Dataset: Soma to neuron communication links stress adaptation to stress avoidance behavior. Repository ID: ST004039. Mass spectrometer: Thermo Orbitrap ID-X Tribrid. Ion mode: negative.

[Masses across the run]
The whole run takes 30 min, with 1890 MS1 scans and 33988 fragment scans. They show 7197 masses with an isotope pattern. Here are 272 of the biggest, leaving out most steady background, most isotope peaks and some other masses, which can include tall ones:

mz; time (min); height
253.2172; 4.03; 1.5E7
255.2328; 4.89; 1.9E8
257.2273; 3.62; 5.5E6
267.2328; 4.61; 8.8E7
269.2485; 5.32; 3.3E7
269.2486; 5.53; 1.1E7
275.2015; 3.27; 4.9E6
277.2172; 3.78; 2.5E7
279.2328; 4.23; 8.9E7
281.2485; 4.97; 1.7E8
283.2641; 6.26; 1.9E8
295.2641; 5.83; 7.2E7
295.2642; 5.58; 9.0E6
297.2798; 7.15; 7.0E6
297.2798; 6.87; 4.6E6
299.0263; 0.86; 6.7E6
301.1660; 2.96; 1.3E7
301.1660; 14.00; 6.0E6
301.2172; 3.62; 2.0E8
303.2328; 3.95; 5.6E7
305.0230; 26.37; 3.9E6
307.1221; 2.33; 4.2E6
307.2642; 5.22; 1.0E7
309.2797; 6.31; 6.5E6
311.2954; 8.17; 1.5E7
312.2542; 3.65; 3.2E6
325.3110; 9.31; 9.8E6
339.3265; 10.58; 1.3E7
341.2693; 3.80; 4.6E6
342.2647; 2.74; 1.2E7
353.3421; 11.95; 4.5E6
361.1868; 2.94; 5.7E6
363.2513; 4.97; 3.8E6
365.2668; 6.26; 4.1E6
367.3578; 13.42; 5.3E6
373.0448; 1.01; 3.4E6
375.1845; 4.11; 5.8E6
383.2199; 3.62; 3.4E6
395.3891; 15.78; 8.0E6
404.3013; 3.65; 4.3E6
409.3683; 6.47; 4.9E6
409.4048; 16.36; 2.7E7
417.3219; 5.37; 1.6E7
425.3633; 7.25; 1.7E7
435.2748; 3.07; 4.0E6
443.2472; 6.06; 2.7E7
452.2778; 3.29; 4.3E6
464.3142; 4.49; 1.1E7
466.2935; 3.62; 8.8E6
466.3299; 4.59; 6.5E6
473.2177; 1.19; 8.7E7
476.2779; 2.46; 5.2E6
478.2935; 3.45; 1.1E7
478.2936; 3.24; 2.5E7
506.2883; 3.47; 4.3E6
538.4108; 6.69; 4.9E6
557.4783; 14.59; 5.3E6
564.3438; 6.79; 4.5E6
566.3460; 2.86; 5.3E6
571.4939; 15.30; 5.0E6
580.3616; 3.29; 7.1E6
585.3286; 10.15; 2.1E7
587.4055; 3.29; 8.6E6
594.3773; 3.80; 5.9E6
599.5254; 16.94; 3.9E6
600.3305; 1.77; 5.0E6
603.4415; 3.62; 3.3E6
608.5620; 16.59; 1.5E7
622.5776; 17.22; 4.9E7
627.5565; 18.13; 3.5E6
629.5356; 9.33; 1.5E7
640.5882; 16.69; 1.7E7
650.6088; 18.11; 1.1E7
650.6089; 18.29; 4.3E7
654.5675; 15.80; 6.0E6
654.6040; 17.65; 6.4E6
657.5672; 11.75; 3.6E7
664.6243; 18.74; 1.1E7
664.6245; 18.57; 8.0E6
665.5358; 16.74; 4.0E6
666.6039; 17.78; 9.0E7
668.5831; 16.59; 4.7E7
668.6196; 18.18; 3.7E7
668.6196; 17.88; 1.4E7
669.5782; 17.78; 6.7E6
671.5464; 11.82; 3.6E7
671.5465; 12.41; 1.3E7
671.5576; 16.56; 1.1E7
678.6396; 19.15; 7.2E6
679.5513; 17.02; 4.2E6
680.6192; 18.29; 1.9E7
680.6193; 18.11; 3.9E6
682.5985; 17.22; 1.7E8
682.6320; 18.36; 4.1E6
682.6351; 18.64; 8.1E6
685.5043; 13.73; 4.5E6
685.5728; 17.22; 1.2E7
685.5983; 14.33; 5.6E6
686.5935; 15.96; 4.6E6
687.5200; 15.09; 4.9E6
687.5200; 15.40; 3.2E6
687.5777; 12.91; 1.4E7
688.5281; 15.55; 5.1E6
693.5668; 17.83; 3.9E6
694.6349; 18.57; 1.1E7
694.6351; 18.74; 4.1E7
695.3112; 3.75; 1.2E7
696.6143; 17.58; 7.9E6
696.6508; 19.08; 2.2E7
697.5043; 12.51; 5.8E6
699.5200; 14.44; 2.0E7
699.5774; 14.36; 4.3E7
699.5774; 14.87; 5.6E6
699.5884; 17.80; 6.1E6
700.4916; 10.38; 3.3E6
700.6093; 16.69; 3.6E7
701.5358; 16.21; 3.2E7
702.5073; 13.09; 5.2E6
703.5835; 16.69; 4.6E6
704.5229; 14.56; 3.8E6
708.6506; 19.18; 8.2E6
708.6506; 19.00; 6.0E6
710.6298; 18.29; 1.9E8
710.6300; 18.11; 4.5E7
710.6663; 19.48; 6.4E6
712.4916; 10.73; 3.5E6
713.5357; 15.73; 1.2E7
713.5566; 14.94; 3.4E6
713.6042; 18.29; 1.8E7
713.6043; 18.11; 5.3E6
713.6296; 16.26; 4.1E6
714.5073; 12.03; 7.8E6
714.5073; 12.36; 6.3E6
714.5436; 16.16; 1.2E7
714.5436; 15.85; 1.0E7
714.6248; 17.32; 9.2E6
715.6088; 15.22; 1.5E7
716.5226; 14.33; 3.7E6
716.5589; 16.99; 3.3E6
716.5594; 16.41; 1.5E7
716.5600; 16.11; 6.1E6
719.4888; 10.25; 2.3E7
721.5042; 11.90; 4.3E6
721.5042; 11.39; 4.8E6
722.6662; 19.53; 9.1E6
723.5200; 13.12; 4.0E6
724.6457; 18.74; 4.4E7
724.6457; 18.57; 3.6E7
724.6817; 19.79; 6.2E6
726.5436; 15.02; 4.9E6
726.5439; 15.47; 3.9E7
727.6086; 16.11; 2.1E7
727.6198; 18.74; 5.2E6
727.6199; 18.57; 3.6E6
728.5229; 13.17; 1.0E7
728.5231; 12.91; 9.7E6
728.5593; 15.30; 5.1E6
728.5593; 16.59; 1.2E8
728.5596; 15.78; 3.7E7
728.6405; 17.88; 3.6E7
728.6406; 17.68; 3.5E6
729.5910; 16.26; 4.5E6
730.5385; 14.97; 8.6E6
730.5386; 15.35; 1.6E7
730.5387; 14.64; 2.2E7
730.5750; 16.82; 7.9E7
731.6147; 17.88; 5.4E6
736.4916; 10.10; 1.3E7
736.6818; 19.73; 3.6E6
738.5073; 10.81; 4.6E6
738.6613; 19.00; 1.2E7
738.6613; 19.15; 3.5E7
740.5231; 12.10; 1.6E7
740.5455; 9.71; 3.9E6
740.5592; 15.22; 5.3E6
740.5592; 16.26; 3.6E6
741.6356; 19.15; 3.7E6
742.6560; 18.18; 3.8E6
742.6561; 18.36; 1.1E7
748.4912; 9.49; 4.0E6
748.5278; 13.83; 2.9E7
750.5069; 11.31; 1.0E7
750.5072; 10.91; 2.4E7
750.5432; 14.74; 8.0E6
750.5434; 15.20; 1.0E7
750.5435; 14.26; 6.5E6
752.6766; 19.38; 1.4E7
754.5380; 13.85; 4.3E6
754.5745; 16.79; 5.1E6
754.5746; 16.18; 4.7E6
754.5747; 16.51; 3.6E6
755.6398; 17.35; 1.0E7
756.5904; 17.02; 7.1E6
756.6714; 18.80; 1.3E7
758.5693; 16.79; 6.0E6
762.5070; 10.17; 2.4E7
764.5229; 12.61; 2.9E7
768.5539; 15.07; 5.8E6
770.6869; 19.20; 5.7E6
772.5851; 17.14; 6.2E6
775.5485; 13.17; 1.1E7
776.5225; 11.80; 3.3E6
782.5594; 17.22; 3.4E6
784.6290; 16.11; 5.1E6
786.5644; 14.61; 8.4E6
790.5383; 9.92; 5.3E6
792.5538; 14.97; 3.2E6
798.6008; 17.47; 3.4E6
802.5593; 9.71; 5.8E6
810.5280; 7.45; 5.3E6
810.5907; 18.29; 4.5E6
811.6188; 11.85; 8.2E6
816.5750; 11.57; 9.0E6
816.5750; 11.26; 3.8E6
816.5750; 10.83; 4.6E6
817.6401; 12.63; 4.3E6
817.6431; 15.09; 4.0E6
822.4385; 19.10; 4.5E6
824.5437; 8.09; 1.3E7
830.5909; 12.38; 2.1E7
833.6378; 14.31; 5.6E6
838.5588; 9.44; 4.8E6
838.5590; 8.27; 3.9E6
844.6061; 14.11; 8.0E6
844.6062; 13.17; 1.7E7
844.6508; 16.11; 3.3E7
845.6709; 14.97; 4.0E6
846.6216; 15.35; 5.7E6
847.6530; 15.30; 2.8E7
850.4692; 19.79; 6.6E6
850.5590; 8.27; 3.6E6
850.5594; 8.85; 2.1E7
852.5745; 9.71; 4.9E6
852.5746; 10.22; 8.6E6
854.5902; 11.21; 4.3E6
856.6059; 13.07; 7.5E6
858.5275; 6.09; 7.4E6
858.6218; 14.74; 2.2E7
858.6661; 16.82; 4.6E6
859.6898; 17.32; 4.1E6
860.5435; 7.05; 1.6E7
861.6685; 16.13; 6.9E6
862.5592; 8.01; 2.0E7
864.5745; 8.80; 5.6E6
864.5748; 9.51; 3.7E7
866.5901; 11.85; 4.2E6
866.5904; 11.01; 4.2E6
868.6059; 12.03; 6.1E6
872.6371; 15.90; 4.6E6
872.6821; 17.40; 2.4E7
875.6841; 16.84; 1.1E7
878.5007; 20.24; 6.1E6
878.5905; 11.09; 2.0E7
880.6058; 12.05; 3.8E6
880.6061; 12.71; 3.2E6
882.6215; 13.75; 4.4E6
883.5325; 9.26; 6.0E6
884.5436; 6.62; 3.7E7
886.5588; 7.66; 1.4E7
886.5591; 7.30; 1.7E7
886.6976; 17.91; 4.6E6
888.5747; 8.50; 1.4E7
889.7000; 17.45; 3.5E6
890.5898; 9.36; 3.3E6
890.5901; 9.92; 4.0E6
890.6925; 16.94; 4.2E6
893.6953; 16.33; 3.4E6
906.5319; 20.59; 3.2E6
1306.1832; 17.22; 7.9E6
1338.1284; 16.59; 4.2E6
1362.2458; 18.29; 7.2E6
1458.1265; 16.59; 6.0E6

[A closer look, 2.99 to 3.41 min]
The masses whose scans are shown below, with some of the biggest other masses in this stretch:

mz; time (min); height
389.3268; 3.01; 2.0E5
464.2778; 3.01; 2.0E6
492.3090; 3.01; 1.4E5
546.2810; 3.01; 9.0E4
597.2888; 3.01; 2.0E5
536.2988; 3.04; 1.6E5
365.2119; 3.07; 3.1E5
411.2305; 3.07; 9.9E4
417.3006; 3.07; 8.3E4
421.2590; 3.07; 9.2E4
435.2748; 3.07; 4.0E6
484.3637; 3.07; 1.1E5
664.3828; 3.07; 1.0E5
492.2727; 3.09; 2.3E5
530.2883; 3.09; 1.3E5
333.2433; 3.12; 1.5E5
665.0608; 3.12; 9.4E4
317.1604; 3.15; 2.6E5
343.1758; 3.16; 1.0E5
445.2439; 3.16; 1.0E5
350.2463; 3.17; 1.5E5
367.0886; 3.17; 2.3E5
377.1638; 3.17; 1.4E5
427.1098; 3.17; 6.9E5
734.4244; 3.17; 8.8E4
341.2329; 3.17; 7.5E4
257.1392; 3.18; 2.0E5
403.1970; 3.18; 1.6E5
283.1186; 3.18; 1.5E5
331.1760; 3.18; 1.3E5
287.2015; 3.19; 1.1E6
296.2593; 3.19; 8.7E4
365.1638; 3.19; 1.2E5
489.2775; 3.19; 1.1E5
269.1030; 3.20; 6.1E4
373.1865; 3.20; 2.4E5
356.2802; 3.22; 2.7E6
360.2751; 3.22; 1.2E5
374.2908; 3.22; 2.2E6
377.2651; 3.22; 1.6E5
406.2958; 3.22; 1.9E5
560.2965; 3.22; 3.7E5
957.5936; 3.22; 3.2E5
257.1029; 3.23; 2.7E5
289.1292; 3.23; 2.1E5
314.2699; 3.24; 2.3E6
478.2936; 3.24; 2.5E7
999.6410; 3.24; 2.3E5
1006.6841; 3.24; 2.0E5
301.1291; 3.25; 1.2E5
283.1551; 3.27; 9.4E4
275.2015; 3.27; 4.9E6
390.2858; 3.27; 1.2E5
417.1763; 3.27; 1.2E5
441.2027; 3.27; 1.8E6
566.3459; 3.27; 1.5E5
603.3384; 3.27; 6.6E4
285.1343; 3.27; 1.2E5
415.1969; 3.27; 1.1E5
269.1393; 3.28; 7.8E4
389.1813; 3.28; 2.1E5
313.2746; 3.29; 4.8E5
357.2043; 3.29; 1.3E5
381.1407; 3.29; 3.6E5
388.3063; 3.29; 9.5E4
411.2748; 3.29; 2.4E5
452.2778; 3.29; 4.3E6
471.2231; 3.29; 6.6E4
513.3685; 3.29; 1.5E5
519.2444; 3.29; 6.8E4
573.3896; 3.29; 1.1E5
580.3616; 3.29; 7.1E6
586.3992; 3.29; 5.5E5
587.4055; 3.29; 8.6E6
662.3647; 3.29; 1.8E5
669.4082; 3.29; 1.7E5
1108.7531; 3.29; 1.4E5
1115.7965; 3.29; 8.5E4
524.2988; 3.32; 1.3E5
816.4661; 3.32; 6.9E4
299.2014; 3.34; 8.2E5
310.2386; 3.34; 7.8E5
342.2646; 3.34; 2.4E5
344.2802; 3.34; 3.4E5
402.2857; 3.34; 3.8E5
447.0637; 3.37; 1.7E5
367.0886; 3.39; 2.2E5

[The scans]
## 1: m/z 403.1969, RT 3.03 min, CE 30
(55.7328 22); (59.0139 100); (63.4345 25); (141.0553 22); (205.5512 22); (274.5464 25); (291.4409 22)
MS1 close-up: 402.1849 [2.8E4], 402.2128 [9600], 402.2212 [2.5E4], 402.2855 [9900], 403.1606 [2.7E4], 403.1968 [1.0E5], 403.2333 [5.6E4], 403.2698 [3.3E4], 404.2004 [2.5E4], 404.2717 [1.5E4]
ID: Ion formula C19H31O9-; adduct and structure open. A better scan would help confirm this. Confidence 0.98. The spectrum may be mixed.
Peaks: 59.0139 C2H3O2-; 141.0553 C7H9O3-

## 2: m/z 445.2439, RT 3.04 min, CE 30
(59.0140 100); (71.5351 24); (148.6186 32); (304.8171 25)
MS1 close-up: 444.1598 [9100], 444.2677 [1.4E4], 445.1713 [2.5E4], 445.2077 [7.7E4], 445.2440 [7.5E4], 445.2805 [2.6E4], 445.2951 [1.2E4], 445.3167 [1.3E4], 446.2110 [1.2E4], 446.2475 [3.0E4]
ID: Ion formula probably C22H37O9-. A better scan would help confirm this. Confidence 0.71. The spectrum may be mixed.
Peaks: 59.0140 C2H3O2-

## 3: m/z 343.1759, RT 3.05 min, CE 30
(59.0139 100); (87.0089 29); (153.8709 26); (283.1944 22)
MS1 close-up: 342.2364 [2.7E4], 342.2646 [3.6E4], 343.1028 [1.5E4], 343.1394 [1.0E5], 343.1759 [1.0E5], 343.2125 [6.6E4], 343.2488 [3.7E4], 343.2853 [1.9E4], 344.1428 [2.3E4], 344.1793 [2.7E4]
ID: Ion formula C17H27O7-; adduct and structure open. Confidence 0.98.
Peaks: 59.0139 C2H3O2-; 87.0089 C3H3O3-

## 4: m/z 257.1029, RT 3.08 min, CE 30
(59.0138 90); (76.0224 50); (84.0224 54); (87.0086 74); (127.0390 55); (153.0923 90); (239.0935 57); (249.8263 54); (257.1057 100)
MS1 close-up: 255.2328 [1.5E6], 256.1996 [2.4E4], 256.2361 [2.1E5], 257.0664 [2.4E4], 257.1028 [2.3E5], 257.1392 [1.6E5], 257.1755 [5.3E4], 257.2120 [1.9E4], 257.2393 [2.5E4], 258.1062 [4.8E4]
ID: Ion formula C12H17O6-; adduct and structure open. Confidence 0.94.
Peaks: 59.0138 C2H3O2- (C10H14O4 lost); 87.0086 C3H3O3- (C9H14O3 lost); 127.0390 C6H7O3- (C6H10O3 lost); 153.0923 C9H13O2- (C3H4O4 lost); 257.1057 precursor

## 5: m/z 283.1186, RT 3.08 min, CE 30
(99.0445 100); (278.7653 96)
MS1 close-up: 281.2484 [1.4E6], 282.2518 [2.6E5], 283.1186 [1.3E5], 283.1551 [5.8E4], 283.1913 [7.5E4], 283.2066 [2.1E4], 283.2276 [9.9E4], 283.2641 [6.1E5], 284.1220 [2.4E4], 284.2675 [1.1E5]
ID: Ion formula probably C14H19O6-. A better scan would help confirm this. Confidence 0.83. The spectrum may be mixed.
Peaks: 99.0445 C5H7O2- (C9H12O4 lost)

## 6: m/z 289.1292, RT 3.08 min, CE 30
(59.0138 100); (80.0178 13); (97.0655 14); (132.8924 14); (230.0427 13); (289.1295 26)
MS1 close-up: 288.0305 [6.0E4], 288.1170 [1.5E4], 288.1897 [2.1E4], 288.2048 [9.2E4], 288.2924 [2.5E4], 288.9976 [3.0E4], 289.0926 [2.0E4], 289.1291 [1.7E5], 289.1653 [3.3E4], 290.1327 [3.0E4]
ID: Ion formula probably C13H21O7-. Confidence 0.72.
Peaks: 59.0138 C2H3O2-; 97.0655 C6H9O- (C7H12O6 lost); 289.1295 precursor

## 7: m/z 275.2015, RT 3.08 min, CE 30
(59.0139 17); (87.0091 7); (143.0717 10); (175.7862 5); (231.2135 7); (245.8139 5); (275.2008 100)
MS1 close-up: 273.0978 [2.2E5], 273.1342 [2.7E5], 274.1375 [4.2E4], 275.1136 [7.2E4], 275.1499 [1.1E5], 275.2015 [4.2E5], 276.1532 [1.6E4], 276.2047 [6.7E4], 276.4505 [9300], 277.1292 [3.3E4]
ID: Ion formula C18H27O2-; adduct and structure open. A better scan would help confirm this.

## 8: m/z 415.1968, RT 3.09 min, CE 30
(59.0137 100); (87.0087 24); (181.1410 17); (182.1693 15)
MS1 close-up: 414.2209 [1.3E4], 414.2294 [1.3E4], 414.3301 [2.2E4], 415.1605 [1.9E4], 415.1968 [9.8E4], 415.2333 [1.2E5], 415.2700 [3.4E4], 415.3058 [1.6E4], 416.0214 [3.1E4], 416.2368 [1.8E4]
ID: Ion formula C20H31O9-; adduct and structure open. A better scan would help confirm this. Confidence 0.94. The spectrum may be mixed.
Peaks: 59.0137 C2H3O2-; 87.0087 C3H3O3-

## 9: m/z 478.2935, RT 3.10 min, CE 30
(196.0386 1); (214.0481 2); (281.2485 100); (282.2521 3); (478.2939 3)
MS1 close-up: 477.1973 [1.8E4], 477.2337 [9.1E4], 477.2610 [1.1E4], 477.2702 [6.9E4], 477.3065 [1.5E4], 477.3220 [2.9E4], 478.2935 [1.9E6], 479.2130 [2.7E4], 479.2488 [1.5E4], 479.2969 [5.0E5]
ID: A weak lead: LPE 18:1, C23H46NO7P, [M-H]-. Confidence 0.56.
Peaks: 281.2485 C18H33O2- (C5H12NO5P lost); 478.2939 precursor

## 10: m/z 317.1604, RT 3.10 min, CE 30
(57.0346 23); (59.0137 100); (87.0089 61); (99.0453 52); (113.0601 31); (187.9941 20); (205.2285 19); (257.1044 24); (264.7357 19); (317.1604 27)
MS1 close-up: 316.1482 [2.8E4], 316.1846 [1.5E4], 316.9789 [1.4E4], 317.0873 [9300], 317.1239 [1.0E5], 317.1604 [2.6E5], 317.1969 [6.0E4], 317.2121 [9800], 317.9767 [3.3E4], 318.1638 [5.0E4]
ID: Ion formula C15H25O7-; adduct and structure open. Confidence 0.92.
Peaks: 57.0346 C3H5O-; 59.0137 C2H3O2-; 87.0089 C3H3O3-; 99.0453 C5H7O2-; 113.0601 C6H9O2-; 317.1604 precursor

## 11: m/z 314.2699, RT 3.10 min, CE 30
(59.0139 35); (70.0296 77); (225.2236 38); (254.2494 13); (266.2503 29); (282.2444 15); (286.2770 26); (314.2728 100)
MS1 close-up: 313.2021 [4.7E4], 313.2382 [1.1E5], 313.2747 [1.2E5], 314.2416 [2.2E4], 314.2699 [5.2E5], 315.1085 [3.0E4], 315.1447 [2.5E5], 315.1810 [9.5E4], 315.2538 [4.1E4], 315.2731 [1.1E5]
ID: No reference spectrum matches. Formula: undetermined. Mass differences fit CH4O to 282.2444, C2H4O2 to 254.2494.

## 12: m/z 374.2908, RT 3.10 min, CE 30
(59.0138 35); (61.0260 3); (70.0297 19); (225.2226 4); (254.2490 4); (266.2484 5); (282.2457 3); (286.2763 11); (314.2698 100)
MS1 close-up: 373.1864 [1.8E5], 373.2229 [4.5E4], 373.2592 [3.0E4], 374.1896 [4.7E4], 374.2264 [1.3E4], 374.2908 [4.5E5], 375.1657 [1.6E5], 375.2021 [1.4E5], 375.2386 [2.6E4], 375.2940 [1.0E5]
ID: Ion formula C20H40NO5-; adduct and structure open. Confidence 1.00. Likely class: Carboxylic acids and derivatives.
Peaks: 59.0138 C2H3O2-; 70.0297 C3H4NO-; 225.2226 C15H29O- (C5H11NO4 lost); 266.2484 C17H32NO- (C3H8O4 lost); 314.2698 C18H36NO3- (C2H4O2 lost)

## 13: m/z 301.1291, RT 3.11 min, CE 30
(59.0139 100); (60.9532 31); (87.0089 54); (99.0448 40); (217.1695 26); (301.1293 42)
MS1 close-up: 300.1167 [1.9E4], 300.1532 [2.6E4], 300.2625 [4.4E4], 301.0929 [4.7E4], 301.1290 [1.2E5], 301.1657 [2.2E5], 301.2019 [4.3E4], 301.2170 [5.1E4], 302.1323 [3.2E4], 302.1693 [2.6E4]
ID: Ion formula probably C14H21O7-. Confidence 0.74. The spectrum may be mixed.
Peaks: 59.0139 C2H3O2-; 87.0089 C3H3O3-; 99.0448 C5H7O2-; 301.1293 precursor

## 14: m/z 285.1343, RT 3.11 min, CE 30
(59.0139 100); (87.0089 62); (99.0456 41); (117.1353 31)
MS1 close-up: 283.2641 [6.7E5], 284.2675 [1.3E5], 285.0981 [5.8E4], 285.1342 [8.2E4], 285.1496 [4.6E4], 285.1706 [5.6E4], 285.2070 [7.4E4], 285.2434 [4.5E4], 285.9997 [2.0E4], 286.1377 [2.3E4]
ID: Ion formula C14H21O6-; adduct and structure open. Confidence 0.98.
Peaks: 59.0139 C2H3O2-; 87.0089 C3H3O3- (C11H18O3 lost); 99.0456 C5H7O2- (C9H14O4 lost)

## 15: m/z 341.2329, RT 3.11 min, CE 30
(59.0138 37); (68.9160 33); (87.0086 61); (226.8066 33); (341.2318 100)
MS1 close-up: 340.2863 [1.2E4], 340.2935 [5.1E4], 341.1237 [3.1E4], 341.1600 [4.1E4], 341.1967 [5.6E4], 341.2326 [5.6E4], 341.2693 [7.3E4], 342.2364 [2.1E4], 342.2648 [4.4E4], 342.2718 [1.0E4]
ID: Ion formula C19H33O5-; adduct and structure open. Confidence 0.94.
Peaks: 59.0138 C2H3O2-; 87.0086 C3H3O3-; 341.2318 precursor

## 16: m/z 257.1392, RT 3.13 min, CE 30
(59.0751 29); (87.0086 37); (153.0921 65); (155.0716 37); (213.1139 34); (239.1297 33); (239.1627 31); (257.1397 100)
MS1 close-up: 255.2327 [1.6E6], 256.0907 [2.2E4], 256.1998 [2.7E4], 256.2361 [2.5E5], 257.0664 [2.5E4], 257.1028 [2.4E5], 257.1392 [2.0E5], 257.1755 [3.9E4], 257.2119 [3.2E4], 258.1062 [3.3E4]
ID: Ion formula probably C13H21O5-. Confidence 0.87. The spectrum may be mixed.
Peaks: 87.0086 C3H3O3- (C10H18O2 lost); 153.0921 C9H13O2- (C4H8O3 lost); 155.0716 C8H11O3- (C5H10O2 lost); 213.1139 C11H17O4- (C2H4O lost); 239.1297 C13H19O4- (H2O lost); 257.1397 precursor

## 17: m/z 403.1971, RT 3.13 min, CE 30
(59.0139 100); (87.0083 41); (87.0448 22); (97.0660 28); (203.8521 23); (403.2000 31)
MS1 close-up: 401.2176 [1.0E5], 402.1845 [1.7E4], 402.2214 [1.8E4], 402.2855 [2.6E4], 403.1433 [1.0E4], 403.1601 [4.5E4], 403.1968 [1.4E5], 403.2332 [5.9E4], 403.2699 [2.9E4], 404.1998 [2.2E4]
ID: Ion formula probably C19H31O9-. Confidence 0.82. The spectrum may be mixed.
Peaks: 59.0139 C2H3O2-; 87.0083 C3H3O3-; 87.0448 C4H7O2-; 97.0660 C6H9O-; 403.2000 precursor

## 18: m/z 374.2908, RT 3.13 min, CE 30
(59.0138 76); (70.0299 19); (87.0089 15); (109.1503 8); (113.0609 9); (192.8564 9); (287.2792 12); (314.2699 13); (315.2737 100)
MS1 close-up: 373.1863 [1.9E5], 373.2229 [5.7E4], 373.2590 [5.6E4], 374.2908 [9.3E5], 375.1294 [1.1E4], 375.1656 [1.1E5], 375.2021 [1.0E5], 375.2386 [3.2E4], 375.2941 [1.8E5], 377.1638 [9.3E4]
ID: Ion formula probably C20H40NO5-. Confidence 0.53.
Peaks: 59.0138 C2H3O2-; 70.0299 C3H4NO-; 87.0089 C3H3O3-; 113.0609 C6H9O2-; 314.2699 C18H36NO3- (C2H4O2 lost)

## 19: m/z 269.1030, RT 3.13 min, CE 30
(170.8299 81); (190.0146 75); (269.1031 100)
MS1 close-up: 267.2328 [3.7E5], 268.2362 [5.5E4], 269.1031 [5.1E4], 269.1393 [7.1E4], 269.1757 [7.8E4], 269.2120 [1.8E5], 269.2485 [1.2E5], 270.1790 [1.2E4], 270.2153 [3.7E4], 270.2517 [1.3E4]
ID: Ion formula probably C13H17O6-. A better scan would help confirm this. The spectrum may be mixed.

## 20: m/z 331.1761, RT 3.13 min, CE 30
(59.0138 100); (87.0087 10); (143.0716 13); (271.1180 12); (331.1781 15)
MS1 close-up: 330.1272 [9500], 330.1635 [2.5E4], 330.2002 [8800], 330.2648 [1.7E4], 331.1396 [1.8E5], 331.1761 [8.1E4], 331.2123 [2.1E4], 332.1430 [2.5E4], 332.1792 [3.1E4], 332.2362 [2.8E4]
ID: Ion formula C16H27O7-; adduct and structure open. Confidence 0.98.
Peaks: 59.0138 C2H3O2-; 87.0087 C3H3O3-; 143.0716 C7H11O3- (C9H16O4 lost); 271.1180 C13H19O6- (C3H8O lost); 331.1781 precursor

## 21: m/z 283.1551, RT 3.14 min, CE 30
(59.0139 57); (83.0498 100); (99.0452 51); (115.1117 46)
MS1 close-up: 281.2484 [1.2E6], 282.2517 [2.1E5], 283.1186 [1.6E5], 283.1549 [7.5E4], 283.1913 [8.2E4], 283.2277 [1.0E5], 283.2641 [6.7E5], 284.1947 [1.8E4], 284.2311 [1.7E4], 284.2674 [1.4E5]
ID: Ion formula probably C15H23O5-. Confidence 0.57. The spectrum may be mixed.
Peaks: 59.0139 C2H3O2-; 83.0498 C5H7O-; 99.0452 C5H7O2- (C10H16O3 lost)

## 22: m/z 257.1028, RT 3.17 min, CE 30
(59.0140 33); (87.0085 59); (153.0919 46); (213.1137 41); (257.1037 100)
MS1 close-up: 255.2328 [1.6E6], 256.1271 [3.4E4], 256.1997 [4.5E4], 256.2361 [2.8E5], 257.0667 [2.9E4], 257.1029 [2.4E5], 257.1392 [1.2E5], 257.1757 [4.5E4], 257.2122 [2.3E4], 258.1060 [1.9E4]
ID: Ion formula C12H17O6-; adduct and structure open. Confidence 0.97.
Peaks: 59.0140 C2H3O2- (C10H14O4 lost); 87.0085 C3H3O3- (C9H14O3 lost); 153.0919 C9H13O2- (C3H4O4 lost); 213.1137 C11H17O4- (CO2 lost); 257.1037 precursor

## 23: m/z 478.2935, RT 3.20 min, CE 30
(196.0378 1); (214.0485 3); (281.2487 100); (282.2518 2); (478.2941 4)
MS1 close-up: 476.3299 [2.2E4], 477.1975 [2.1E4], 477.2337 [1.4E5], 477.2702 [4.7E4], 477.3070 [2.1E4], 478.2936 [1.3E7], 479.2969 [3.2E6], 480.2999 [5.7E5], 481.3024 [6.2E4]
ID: Ion formula C23H45NO7P-; adduct and structure open. Confidence 1.00. Likely class: Glycerophospholipids. Possibly formed in the source.
Peaks: 281.2487 C18H33O2- (C5H12NO5P lost); 478.2941 precursor

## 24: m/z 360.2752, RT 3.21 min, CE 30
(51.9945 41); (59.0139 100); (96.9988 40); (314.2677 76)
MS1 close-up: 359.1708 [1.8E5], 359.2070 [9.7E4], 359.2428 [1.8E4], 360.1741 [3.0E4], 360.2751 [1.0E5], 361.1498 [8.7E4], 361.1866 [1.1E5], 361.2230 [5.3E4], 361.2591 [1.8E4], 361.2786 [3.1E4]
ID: Comes out with scan 12, and the two masses fit one molecule, C18H37NO3, as [M+CH3COO]- there and [M+HCOO]- here. The ion is then C19H38NO5-.
Peaks: 51.9945 C3O-•; 59.0139 C2H3O2-

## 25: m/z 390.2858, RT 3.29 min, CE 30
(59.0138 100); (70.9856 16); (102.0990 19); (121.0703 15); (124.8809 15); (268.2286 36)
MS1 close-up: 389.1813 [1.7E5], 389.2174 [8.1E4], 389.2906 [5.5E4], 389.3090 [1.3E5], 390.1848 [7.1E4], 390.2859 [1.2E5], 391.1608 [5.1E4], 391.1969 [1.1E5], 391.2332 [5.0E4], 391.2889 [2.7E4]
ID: Ion formula probably C20H40NO6-. Confidence 0.79.
Peaks: 59.0138 C2H3O2-; 268.2286 C16H30NO2- (C4H10O4 lost)

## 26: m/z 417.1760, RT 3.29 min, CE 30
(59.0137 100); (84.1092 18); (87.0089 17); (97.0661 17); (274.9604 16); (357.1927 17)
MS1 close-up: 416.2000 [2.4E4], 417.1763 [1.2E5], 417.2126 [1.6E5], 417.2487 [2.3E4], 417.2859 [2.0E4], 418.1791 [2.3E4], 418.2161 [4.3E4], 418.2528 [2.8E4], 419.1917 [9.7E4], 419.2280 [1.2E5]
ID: Ion formula C19H29O10-; adduct and structure open. A better scan would help confirm this. Confidence 0.91. The spectrum may be mixed.
Peaks: 59.0137 C2H3O2-; 87.0089 C3H3O3-; 97.0661 C6H9O-

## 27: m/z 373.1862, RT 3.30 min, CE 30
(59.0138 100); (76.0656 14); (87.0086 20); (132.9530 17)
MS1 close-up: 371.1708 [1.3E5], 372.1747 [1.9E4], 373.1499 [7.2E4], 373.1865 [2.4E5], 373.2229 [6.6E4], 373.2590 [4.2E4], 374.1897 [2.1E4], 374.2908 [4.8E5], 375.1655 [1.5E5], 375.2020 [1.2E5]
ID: Ion formula probably C18H29O8-. Confidence 0.89.
Peaks: 59.0138 C2H3O2-; 87.0086 C3H3O3-

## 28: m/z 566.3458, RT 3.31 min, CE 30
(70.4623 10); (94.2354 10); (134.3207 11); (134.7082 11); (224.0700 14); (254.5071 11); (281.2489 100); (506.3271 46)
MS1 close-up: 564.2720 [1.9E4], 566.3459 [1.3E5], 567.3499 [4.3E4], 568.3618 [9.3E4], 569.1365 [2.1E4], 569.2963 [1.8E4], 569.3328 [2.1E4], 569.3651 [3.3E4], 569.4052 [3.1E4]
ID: Ion C27H53NO9P-, likely [M+HCOO]- of C26H52NO7P; structure open. Confidence 0.99. Likely class: Glycerophospholipids.
Peaks: 224.0700 C7H15NO5P-; 281.2489 C18H33O2-

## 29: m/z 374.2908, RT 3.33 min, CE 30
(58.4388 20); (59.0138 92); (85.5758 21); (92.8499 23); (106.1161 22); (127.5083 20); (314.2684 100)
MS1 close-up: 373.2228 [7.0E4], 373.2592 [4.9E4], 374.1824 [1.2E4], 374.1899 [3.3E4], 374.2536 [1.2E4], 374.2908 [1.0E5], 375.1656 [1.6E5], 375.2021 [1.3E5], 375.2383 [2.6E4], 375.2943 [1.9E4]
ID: Ion formula C20H40NO5-; adduct and structure open. A better scan would help confirm this.

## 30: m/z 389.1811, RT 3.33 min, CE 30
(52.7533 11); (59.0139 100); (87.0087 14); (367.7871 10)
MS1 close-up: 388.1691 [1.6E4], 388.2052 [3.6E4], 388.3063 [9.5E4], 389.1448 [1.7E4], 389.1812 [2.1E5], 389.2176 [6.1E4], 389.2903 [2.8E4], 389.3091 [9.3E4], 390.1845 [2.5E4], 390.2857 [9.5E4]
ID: Ion formula probably C18H29O9-. Confidence 0.90. The spectrum may be mixed.
Peaks: 59.0139 C2H3O2-; 87.0087 C3H3O3-

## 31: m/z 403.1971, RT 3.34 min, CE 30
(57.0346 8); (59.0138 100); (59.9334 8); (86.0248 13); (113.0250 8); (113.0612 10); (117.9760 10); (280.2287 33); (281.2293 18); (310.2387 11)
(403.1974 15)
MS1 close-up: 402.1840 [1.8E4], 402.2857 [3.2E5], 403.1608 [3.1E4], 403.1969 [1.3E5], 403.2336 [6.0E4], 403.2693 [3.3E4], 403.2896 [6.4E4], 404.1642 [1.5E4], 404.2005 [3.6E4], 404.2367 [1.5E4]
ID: Ion formula probably C19H31O9-. A better scan would help confirm this. Confidence 0.88. The spectrum may be mixed.
Peaks: 57.0346 C3H5O-; 59.0138 C2H3O2-; 113.0250 C5H5O3-; 113.0612 C6H9O2-; 403.1974 precursor

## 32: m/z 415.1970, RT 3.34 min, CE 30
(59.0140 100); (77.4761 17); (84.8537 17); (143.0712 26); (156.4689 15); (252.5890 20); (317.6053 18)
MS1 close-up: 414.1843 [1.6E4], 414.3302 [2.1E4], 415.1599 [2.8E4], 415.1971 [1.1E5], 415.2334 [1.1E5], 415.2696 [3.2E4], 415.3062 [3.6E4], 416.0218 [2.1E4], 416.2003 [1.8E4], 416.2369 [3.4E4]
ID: Ion formula probably C20H31O9-. Confidence 0.71. The spectrum may be mixed.
Peaks: 59.0140 C2H3O2-; 143.0712 C7H11O3-

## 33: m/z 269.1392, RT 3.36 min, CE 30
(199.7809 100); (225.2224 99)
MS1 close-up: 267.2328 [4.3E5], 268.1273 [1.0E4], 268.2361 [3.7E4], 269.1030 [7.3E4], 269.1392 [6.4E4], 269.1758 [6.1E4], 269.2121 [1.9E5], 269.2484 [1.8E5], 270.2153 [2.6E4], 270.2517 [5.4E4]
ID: Ion formula probably C14H21O5-. A better scan would help confirm this. The spectrum may be mixed.

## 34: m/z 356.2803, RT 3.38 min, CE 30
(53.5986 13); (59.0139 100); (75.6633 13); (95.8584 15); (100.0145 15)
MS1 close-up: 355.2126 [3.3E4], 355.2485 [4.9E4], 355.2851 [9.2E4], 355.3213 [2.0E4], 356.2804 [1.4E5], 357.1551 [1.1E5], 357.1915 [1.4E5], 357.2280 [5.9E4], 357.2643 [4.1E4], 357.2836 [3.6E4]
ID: Ion formula C20H38NO4-; adduct and structure open. Confidence 0.96.
Peaks: 59.0139 C2H3O2-

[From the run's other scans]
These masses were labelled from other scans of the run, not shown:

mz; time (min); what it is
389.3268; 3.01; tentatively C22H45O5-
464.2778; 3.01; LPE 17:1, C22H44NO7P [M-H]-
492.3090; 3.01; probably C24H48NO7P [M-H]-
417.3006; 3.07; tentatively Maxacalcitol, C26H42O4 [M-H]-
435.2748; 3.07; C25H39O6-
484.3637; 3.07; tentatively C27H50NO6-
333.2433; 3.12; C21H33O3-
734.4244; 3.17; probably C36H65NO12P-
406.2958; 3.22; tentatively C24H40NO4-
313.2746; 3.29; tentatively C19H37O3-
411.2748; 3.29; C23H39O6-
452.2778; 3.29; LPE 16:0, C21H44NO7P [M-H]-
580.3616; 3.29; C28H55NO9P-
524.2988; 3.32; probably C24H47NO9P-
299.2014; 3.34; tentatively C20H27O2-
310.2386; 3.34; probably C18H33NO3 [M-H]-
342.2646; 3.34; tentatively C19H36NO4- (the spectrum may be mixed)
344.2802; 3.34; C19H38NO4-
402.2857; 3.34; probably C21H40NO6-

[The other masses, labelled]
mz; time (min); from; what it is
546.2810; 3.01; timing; probably [M-H+CH3COONa]- of the molecule that gives 464.2778 (LPE 17:1)
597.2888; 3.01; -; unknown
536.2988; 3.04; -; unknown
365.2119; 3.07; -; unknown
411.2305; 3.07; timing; probably [M+Cl]- of the molecule that gives 435.2748 (C23H36O4)
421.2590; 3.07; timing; probably [M+HCOO]- of the molecule that gives 435.2748 (C23H36O4)
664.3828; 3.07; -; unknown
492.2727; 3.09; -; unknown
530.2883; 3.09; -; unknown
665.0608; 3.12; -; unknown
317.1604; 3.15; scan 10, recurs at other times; C15H25O7- (perhaps background, or a peak's tail)
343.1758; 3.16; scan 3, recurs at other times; C17H27O7- (perhaps background, or a peak's tail)
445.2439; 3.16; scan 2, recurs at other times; tentatively C22H37O9- (the spectrum may be mixed) (perhaps background, or a peak's tail)
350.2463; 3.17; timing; probably [M+Cl]- of the molecule that gives 374.2908 (C18H37NO3)
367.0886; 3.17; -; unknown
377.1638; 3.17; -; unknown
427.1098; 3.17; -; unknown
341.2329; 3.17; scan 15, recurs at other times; C19H33O5- (perhaps background, or a peak's tail)
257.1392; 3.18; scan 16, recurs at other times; tentatively C13H21O5- (the spectrum may be mixed) (perhaps background, or a peak's tail)
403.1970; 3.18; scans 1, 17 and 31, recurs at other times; probably C19H31O9- (the spectrum may be mixed) (perhaps background, or a peak's tail)
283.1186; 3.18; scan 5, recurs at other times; tentatively C14H19O6- (the spectrum may be mixed) (perhaps background, or a peak's tail)
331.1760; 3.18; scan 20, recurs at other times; C16H27O7- (perhaps background, or a peak's tail)
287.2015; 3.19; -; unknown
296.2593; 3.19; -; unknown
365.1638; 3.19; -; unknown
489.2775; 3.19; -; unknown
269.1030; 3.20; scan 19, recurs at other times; tentatively C13H17O6- (the spectrum may be mixed) (perhaps background, or a peak's tail)
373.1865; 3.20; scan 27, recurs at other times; tentatively C18H29O8- (perhaps background, or a peak's tail)
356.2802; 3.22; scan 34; C20H38NO4-
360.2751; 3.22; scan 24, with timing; probably [M+HCOO]- of the molecule that gives 374.2908 (C18H37NO3)
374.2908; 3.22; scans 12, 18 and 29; C20H40NO5-, which with 314.2699, 360.2751, 350.2463 and 377.2651 fits [M+CH3COO]- of C18H37NO3
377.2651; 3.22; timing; probably [M+NO3]- of the molecule that gives 374.2908 (C18H37NO3)
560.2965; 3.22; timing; probably [M-H+CH3COONa]- of the molecule that gives 478.2936 (tentatively LPE 18:1)
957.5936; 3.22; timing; probably [2M-H]- of the molecule that gives 478.2936 (tentatively LPE 18:1)
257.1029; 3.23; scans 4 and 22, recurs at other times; C12H17O6- (perhaps background, or a peak's tail)
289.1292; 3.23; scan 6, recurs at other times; tentatively C13H21O7- (perhaps background, or a peak's tail)
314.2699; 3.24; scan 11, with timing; probably [M-H]- of the molecule that gives 374.2908 (C18H37NO3)
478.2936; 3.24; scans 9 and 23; tentatively LPE 18:1, C23H46NO7P [M-H]-
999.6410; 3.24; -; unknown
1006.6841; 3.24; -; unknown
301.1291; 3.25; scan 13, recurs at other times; tentatively C14H21O7- (the spectrum may be mixed) (perhaps background, or a peak's tail)
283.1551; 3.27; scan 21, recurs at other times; tentatively C15H23O5- (the spectrum may be mixed) (perhaps background, or a peak's tail)
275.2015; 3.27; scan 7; probably C18H27O2-
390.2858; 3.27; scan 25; tentatively C20H40NO6-
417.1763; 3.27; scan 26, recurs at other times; probably C19H29O10- (the spectrum may be mixed) (perhaps background, or a peak's tail)
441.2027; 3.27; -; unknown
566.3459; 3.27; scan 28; probably C26H52NO7P [M+HCOO]-
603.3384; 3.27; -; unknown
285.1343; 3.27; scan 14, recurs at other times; C14H21O6- (perhaps background, or a peak's tail)
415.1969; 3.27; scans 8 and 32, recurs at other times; probably C20H31O9- (the spectrum may be mixed) (perhaps background, or a peak's tail)
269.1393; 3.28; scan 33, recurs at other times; tentatively C14H21O5- (the spectrum may be mixed) (perhaps background, or a peak's tail)
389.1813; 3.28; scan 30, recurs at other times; tentatively C18H29O9- (the spectrum may be mixed) (perhaps background, or a peak's tail)
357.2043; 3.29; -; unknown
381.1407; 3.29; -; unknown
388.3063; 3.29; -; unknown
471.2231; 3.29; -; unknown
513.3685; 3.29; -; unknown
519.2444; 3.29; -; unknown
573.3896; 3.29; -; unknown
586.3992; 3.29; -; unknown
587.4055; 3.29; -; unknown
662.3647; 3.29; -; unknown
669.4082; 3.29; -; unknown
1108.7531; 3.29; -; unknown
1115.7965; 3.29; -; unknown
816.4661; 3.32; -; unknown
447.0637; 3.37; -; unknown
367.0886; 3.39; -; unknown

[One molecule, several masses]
- At 3.01 min, 2 masses probably come from one molecule, LPE 17:1 (C22H44NO7P): 464.2778 [M-H]- and 546.2810 [M-H+CH3COONa]-.
- At 3.07 min, 3 masses probably come from one molecule, C23H36O4: 435.2748 [M+CH3COO]-, 421.2590 [M+HCOO]- and 411.2305 [M+Cl]-.
- At 3.22 min, 5 masses probably come from one molecule, C18H37NO3: 374.2908 [M+CH3COO]-, 314.2699 [M-H]-, 360.2751 [M+HCOO]-, 350.2463 [M+Cl]- and 377.2651 [M+NO3]-.
- At 3.24 min, 3 masses probably come from one molecule, tentatively LPE 18:1 (C23H46NO7P): 478.2936 [M-H]-, 560.2965 [M-H+CH3COONa]- and 957.5936 [2M-H]-.